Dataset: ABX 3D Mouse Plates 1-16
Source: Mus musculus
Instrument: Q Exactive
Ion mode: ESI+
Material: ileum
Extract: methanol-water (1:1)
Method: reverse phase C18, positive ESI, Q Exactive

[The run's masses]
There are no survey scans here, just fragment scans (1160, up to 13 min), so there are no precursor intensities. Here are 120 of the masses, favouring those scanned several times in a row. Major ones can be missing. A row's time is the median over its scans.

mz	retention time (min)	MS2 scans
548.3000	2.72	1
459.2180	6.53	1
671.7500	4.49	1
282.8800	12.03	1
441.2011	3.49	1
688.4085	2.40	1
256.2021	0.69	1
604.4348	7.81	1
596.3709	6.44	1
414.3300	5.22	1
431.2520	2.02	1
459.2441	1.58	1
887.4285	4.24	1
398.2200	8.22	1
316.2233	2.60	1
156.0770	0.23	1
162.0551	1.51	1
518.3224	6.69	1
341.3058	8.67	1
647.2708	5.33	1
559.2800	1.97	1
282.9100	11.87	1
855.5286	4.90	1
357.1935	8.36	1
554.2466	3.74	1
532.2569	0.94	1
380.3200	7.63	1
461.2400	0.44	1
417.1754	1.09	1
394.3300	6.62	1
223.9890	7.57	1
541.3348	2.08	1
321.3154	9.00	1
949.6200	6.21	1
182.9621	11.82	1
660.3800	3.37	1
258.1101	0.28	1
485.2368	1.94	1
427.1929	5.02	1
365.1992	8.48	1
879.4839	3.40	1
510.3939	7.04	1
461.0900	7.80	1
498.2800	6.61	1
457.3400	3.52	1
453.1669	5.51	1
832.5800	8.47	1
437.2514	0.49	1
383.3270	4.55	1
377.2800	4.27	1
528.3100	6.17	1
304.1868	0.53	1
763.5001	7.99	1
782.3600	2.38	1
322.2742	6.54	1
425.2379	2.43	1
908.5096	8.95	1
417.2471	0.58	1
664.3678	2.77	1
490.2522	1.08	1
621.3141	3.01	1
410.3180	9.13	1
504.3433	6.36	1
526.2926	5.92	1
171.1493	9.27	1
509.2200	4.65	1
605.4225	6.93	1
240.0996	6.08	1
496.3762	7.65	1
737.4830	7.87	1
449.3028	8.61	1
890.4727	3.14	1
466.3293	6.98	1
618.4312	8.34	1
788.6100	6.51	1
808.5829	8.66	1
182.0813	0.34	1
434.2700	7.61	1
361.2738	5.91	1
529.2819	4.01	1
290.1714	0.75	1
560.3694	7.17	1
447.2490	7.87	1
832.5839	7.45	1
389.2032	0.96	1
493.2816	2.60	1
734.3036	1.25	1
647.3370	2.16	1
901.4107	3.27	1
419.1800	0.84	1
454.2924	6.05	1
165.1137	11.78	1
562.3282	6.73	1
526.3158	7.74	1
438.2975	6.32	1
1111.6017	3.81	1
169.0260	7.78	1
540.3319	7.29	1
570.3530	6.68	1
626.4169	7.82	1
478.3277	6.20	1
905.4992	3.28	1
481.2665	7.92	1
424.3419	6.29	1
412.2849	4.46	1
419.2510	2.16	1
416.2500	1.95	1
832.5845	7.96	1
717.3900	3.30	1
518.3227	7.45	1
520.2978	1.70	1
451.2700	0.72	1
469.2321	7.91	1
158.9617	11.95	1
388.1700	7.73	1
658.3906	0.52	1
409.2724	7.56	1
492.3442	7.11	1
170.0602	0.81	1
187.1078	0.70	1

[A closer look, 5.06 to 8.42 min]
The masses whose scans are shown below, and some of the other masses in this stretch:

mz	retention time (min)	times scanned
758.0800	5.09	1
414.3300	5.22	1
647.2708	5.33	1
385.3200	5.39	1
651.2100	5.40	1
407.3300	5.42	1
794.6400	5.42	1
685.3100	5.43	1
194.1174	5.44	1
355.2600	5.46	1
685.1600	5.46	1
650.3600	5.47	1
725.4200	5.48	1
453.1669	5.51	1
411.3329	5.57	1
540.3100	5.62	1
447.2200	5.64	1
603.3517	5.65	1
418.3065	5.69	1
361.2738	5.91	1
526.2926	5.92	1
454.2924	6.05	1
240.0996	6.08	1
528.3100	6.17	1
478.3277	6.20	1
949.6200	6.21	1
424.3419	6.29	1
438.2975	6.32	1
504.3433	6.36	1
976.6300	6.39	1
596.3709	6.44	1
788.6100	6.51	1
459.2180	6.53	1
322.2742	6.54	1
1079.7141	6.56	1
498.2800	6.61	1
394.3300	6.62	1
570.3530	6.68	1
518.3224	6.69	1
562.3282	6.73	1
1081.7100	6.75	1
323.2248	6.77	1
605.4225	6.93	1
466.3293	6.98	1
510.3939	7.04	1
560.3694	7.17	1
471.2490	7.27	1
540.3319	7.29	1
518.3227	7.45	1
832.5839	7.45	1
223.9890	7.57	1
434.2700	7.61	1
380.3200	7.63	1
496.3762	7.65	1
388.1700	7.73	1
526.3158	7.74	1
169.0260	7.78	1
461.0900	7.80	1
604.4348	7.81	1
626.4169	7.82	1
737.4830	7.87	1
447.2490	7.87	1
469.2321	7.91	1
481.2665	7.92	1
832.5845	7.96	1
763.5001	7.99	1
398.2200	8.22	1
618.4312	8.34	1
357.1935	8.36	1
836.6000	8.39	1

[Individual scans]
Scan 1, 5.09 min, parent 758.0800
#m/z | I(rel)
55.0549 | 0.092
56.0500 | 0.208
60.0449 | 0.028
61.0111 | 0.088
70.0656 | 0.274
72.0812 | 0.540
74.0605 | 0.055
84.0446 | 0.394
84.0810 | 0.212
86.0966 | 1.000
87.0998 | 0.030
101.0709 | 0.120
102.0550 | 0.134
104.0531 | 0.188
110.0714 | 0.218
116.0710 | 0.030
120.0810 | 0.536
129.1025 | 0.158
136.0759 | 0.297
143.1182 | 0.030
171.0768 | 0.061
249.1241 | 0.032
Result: Small ions: 136.0759 C8H10NO+, 120.0810 C8H10N+, 86.0966 C5H12N+, 84.0446 C4H6NO+, 72.0812 C4H10N+. Possible markers: 136.0759 (tyrosine immonium), 120.0810 (phenylalanine immonium), 86.0966 (leucine or isoleucine immonium).

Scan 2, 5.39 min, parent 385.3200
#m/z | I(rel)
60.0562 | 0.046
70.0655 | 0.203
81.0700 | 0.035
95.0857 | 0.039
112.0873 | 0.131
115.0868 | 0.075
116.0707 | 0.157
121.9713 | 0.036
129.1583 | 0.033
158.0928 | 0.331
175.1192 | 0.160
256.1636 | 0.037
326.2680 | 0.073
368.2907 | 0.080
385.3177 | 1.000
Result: Fragment formulas: 368.2907 C20H38N3O3+, 175.1192 C6H15N4O2+, 158.0928 C6H12N3O2+, 116.0707 C5H10NO2+, 112.0873 C5H10N3+, 70.0655 C4H8N+. [M+H]+ of C20H40N4O3; a weak lead is C14:0 N-Acyl Arginine, CCCCCCCCCCCCCC(=O)NC(CCCN=C(N)N)C(=O)O or something close to it.

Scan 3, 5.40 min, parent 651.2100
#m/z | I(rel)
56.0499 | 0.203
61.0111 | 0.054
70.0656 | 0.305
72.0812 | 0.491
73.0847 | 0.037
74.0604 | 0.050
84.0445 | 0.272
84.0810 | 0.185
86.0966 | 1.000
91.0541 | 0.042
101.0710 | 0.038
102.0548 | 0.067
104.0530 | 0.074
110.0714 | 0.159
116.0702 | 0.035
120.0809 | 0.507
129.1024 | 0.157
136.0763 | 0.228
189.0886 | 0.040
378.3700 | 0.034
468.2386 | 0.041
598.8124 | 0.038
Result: Small ions: 120.0809 C8H10N+, 86.0966 C5H12N+, 84.0445 C4H6NO+, 72.0812 C4H10N+, 70.0656 C4H8N+. Possible markers: 120.0809 (phenylalanine immonium), 86.0966 (leucine or isoleucine immonium), 84.0445 (glutamate or glutamine fragment).

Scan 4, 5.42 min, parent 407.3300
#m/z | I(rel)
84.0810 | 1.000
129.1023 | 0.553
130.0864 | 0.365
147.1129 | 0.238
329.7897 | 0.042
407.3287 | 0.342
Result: Small ions: 147.1129 C6H15N2O2+, 130.0864 C6H12NO2+, 84.0810 C5H10N+. Possible markers: 84.0810 (lysine or pipecolate immonium).

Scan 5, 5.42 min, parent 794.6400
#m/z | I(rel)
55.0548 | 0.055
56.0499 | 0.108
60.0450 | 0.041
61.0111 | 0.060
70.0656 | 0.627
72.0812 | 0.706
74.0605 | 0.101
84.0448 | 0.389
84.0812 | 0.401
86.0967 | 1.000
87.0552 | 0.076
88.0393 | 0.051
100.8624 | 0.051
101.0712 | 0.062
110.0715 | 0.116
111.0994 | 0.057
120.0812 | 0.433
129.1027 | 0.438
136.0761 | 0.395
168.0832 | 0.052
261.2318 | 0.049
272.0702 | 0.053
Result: Small ions: 120.0812 C8H10N+, 86.0967 C5H12N+, 84.0812 C5H10N+, 72.0812 C4H10N+, 70.0656 C4H8N+. Possible markers: 120.0812 (phenylalanine immonium), 86.0967 (leucine or isoleucine immonium), 84.0812 (lysine or pipecolate immonium).

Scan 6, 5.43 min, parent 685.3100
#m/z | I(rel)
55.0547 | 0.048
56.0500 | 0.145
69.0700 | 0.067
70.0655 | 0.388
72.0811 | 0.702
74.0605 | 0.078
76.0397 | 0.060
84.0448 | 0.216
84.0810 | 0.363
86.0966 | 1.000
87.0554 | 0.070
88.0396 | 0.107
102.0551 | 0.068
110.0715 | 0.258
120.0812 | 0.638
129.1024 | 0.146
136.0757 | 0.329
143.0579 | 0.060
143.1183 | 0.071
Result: Small ions: 120.0812 C8H10N+, 86.0966 C5H12N+, 84.0810 C5H10N+, 72.0811 C4H10N+, 70.0655 C4H8N+. Possible markers: 120.0812 (phenylalanine immonium), 86.0966 (leucine or isoleucine immonium), 84.0810 (lysine or pipecolate immonium).

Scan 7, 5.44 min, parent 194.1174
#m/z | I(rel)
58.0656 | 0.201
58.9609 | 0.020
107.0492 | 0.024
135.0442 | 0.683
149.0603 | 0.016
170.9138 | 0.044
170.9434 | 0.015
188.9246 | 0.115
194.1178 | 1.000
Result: [M]+ of C11H16NO2; a weak lead is (4-carboxyphenyl)methyl-trimethylazanium, C[N+](C)(C)Cc1ccc(C(=O)O)cc1 or something close to it.
Possible structures for C11H16NO2 [M]+ (probability):
- (4-carboxyphenyl)methyl-trimethylazanium, C[N+](C)(C)Cc1ccc(C(=O)O)cc1 (0.39)
- (3-carboxyphenyl)methyl-trimethylazanium, C[N+](C)(C)Cc1cccc(C(=O)O)c1 (0.03)
- not listed (0.58)

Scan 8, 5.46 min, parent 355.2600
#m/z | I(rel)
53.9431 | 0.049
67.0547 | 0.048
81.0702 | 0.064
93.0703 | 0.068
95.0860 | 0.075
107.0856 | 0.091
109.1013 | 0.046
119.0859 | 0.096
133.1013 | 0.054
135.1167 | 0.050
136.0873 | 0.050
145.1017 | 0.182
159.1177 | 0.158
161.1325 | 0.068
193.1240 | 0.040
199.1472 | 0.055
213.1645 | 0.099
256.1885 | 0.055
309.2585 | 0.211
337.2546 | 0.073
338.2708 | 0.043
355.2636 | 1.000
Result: Small ions: 159.1177 C12H15+, 145.1017 C11H13+, 119.0859 C9H11+, 107.0856 C8H11+, 95.0860 C7H11+.

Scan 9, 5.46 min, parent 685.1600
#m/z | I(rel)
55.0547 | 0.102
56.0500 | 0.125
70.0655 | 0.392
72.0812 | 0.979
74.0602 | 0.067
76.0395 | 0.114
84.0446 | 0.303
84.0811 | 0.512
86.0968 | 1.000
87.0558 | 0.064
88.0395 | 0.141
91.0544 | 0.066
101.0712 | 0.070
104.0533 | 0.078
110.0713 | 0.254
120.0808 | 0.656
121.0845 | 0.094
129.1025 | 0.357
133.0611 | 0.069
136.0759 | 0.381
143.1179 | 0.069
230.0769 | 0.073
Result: Small ions: 120.0808 C8H10N+, 86.0968 C5H12N+, 84.0811 C5H10N+, 72.0812 C4H10N+, 70.0655 C4H8N+. Possible markers: 120.0808 (phenylalanine immonium), 86.0968 (leucine or isoleucine immonium), 84.0811 (lysine or pipecolate immonium).

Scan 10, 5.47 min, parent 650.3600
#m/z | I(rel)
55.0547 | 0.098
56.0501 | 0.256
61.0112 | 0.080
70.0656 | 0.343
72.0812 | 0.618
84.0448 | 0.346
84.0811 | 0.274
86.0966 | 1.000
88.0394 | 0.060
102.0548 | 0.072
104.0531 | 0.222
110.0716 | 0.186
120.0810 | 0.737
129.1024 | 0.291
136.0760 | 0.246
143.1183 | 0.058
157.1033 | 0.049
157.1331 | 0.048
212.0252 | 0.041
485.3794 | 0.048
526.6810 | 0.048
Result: Small ions: 120.0810 C8H10N+, 86.0966 C5H12N+, 84.0448 C4H6NO+, 72.0812 C4H10N+, 70.0656 C4H8N+. Possible markers: 120.0810 (phenylalanine immonium), 86.0966 (leucine or isoleucine immonium), 84.0448 (glutamate or glutamine fragment).

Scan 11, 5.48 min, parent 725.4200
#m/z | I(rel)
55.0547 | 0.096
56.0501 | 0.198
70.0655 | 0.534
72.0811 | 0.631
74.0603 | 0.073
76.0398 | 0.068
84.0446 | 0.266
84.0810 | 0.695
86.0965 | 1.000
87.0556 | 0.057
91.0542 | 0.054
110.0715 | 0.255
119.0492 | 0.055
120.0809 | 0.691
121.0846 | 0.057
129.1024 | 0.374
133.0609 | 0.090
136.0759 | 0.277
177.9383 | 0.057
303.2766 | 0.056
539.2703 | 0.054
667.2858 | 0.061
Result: Small ions: 120.0809 C8H10N+, 86.0965 C5H12N+, 84.0810 C5H10N+, 72.0811 C4H10N+, 70.0655 C4H8N+. Possible markers: 120.0809 (phenylalanine immonium), 86.0965 (leucine or isoleucine immonium), 84.0810 (lysine or pipecolate immonium).

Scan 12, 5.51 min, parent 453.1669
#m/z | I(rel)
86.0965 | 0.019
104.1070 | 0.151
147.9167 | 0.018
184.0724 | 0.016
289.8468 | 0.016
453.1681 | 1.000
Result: Small ions: 104.1070 C5H14NO+, 86.0965 C5H12N+. Possible markers: 104.1070 (choline).

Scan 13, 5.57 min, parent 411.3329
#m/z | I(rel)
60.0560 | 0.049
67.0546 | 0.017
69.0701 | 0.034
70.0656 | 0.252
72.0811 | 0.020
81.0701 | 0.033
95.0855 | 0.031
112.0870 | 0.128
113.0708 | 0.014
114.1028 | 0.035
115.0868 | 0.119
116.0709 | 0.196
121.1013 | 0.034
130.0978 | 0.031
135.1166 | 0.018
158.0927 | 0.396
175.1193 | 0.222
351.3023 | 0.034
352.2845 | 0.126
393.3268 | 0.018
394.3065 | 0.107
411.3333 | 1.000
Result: C22H43N4O3+; most likely C22H42N4O3 as [M+H]+. No structure assigned. Class: Carboxylic acids and derivatives. A better scan would help confirm this.

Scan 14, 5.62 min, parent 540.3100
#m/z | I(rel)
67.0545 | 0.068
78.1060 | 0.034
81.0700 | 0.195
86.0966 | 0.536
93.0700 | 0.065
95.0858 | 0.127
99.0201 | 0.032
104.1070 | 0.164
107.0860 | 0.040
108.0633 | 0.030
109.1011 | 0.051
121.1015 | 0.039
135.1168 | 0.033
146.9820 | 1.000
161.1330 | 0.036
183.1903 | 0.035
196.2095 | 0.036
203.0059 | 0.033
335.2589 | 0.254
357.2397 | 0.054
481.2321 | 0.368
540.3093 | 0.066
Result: Fragment formulas: 146.9820 C2H5NaO4P+, 86.0966 C5H12N+. A weak lead: LPC 18:3, C26H48NO7P, [M+Na]+.

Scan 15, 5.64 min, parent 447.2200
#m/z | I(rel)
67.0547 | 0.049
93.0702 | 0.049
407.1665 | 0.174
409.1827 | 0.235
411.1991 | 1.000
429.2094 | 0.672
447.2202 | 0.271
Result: Ion formula probably C26H28FN4O2+. A better scan would help confirm this.

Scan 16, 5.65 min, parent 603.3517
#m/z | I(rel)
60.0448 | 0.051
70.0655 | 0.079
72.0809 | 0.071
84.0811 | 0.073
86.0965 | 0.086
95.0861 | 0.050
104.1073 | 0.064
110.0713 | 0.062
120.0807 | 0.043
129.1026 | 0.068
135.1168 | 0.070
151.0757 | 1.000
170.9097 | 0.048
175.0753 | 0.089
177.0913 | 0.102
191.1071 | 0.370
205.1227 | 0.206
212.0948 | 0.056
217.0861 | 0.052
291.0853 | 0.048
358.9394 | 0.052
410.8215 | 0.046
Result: Ion formula probably C34H51O9+. A better scan would help confirm this.

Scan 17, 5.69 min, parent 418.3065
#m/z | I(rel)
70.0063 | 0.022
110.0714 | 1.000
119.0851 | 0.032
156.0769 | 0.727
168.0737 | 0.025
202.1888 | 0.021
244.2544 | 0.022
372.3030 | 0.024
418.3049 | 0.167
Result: Assigned product ions: 156.0769 C6H10N3O2+, 110.0714 C5H8N3+. C24H40N3O3+; most likely C24H39N3O3 as [M+H]+. No structure assigned. Class: Carboxylic acids and derivatives.

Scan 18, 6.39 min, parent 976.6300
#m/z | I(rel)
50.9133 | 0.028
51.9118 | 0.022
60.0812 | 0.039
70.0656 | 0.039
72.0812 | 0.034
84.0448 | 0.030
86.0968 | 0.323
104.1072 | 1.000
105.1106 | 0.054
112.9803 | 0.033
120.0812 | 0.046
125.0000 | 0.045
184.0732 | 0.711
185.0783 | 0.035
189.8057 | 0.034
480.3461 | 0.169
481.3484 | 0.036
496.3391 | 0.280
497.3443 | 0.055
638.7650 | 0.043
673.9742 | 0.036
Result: Small ions: 104.1072 C5H14NO+, 86.0968 C5H12N+. Possible markers: 104.1072 (choline).

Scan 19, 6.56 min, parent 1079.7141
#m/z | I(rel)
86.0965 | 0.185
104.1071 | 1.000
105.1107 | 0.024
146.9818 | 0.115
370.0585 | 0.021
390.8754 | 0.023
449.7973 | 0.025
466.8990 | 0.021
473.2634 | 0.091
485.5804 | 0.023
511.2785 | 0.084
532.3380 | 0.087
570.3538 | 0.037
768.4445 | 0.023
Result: Small ions: 104.1071 C5H14NO+, 86.0965 C5H12N+. Possible markers: 104.1071 (choline), 86.0965 (leucine or isoleucine immonium).

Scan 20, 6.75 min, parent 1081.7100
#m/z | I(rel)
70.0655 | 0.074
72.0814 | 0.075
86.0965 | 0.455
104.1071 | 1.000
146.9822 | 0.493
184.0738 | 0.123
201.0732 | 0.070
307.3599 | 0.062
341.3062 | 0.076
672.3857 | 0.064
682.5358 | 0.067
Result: Small ions: 104.1071 C5H14NO+, 86.0965 C5H12N+, 72.0814 C4H10N+, 70.0655 C4H8N+. Possible markers: 104.1071 (choline).

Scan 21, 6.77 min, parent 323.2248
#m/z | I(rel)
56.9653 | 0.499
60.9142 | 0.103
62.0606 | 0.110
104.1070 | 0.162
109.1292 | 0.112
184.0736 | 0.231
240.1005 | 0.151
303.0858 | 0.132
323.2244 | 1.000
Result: Small ions: 104.1070 C5H14NO+, 62.0606 C2H8NO+. Possible markers: 104.1070 (choline).

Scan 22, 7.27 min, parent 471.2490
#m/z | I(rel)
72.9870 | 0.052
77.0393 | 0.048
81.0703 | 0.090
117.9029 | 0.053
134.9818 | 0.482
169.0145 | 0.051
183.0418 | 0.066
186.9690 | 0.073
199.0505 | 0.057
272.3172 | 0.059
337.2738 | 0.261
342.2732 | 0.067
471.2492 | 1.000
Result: C22H41NaO7P+; most likely C22H41O7P as [M+Na]+. No structure assigned. Class: Glycerophospholipids. A better scan would help confirm this.
Possible structures for C22H41O7P [M+Na]+ (probability):
- CCCCCC=CCC=CCCCCCCCC(=O)OCC(O)COP(=O)(O)OC (0.37)
- CCCCCC=CCC=CCCCCCCCC(=O)OC(CO)COP(=O)(O)OC (in silico) (0.04)
- not listed (0.59)

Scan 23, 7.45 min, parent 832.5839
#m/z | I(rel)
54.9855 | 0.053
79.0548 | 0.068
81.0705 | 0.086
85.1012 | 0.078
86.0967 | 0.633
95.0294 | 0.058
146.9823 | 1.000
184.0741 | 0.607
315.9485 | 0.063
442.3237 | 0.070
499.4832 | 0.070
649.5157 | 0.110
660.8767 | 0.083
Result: [M+Na]+ of PC 38:4, C46H84NO8P. Another ion of the same compound would help confirm this.

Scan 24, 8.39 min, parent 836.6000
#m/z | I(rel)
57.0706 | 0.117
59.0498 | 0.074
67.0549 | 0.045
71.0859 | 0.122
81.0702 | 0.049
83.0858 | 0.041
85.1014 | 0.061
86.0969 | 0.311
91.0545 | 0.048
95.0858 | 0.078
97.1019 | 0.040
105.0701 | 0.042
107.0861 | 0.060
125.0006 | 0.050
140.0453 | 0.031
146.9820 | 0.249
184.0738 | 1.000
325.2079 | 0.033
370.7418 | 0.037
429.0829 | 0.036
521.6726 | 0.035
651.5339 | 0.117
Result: Small ions: 95.0858 C7H11+, 86.0969 C5H12N+, 71.0859 C5H11+, 59.0498 C3H7O+, 57.0706 C4H9+.

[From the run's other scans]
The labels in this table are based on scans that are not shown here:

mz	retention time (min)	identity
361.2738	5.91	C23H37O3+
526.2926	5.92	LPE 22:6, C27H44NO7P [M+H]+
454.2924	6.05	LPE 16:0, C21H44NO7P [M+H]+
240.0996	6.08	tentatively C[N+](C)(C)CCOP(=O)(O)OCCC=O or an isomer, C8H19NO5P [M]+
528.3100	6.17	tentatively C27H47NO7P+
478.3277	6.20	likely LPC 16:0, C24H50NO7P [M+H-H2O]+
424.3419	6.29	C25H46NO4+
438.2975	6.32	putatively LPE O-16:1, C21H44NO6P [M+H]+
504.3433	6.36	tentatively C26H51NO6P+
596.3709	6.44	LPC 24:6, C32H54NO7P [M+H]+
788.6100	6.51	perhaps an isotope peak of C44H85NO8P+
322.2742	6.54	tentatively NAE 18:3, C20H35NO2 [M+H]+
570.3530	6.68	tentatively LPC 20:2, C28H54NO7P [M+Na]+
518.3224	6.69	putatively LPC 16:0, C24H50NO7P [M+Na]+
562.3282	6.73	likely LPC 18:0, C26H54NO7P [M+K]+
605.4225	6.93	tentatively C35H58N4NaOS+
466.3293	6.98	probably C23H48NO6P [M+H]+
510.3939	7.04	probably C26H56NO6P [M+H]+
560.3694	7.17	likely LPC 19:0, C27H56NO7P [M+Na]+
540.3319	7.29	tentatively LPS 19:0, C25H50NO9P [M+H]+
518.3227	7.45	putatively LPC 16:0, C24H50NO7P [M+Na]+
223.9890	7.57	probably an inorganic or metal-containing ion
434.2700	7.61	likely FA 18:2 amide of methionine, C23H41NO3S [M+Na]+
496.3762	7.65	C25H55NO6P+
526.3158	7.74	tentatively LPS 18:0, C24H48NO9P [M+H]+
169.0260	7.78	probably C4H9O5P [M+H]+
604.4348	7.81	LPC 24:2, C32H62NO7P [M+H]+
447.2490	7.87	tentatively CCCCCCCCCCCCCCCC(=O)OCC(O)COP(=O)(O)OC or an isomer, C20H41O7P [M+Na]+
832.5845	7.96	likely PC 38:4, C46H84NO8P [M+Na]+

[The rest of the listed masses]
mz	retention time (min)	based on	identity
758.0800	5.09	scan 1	no label
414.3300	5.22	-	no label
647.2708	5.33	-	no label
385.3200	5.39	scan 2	tentatively C14:0 N-Acyl Arginine or an isomer, C20H40N4O3 [M+H]+
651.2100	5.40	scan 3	no label
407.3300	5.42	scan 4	no label
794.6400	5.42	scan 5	no label
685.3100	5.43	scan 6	no label
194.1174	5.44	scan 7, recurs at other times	tentatively (4-carboxyphenyl)methyl-trimethylazanium or an isomer, C11H16NO2 [M]+, usually a lab contaminant (perhaps background, or a peak's tail)
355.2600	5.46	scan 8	no label
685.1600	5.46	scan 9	no label
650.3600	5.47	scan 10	no label
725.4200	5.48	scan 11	no label
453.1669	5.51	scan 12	no label
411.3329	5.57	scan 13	probably C22H42N4O3 [M+H]+
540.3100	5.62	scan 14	tentatively LPC 18:3, C26H48NO7P [M+Na]+
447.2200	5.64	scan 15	tentatively C26H28FN4O2+
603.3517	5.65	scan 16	tentatively C34H51O9+
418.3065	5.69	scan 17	probably C24H39N3O3 [M+H]+
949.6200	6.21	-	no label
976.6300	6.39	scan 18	no label
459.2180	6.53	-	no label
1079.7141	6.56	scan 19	no label
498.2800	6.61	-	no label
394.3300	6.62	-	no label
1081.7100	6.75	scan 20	no label
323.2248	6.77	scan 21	no label
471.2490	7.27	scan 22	probably C22H41O7P [M+Na]+
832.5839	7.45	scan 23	likely PC 38:4, C46H84NO8P [M+Na]+
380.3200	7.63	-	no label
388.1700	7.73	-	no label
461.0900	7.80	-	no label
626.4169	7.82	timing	probably [M+Na]+ of the molecule that gives 604.4348 (LPC 24:2)
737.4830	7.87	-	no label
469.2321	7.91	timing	probably [M+2Na-H]+ of the molecule that gives 447.2490 (tentatively CCCCCCCCCCCCCCCC(=O)OCC(O)COP(=O)(O)OC or an isomer)
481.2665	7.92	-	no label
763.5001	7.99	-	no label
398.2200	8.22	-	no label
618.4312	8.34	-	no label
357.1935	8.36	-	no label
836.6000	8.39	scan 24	no label

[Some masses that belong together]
- At 7.81 min, 2 masses probably come from one molecule, LPC 24:2 (C32H62NO7P): 604.4348 [M+H]+ and 626.4169 [M+Na]+.
- At 7.87 min, 2 masses probably come from one molecule, tentatively CCCCCCCCCCCCCCCC(=O)OCC(O)COP(=O)(O)OC or an isomer (C20H41O7P): 447.2490 [M+Na]+ and 469.2321 [M+2Na-H]+.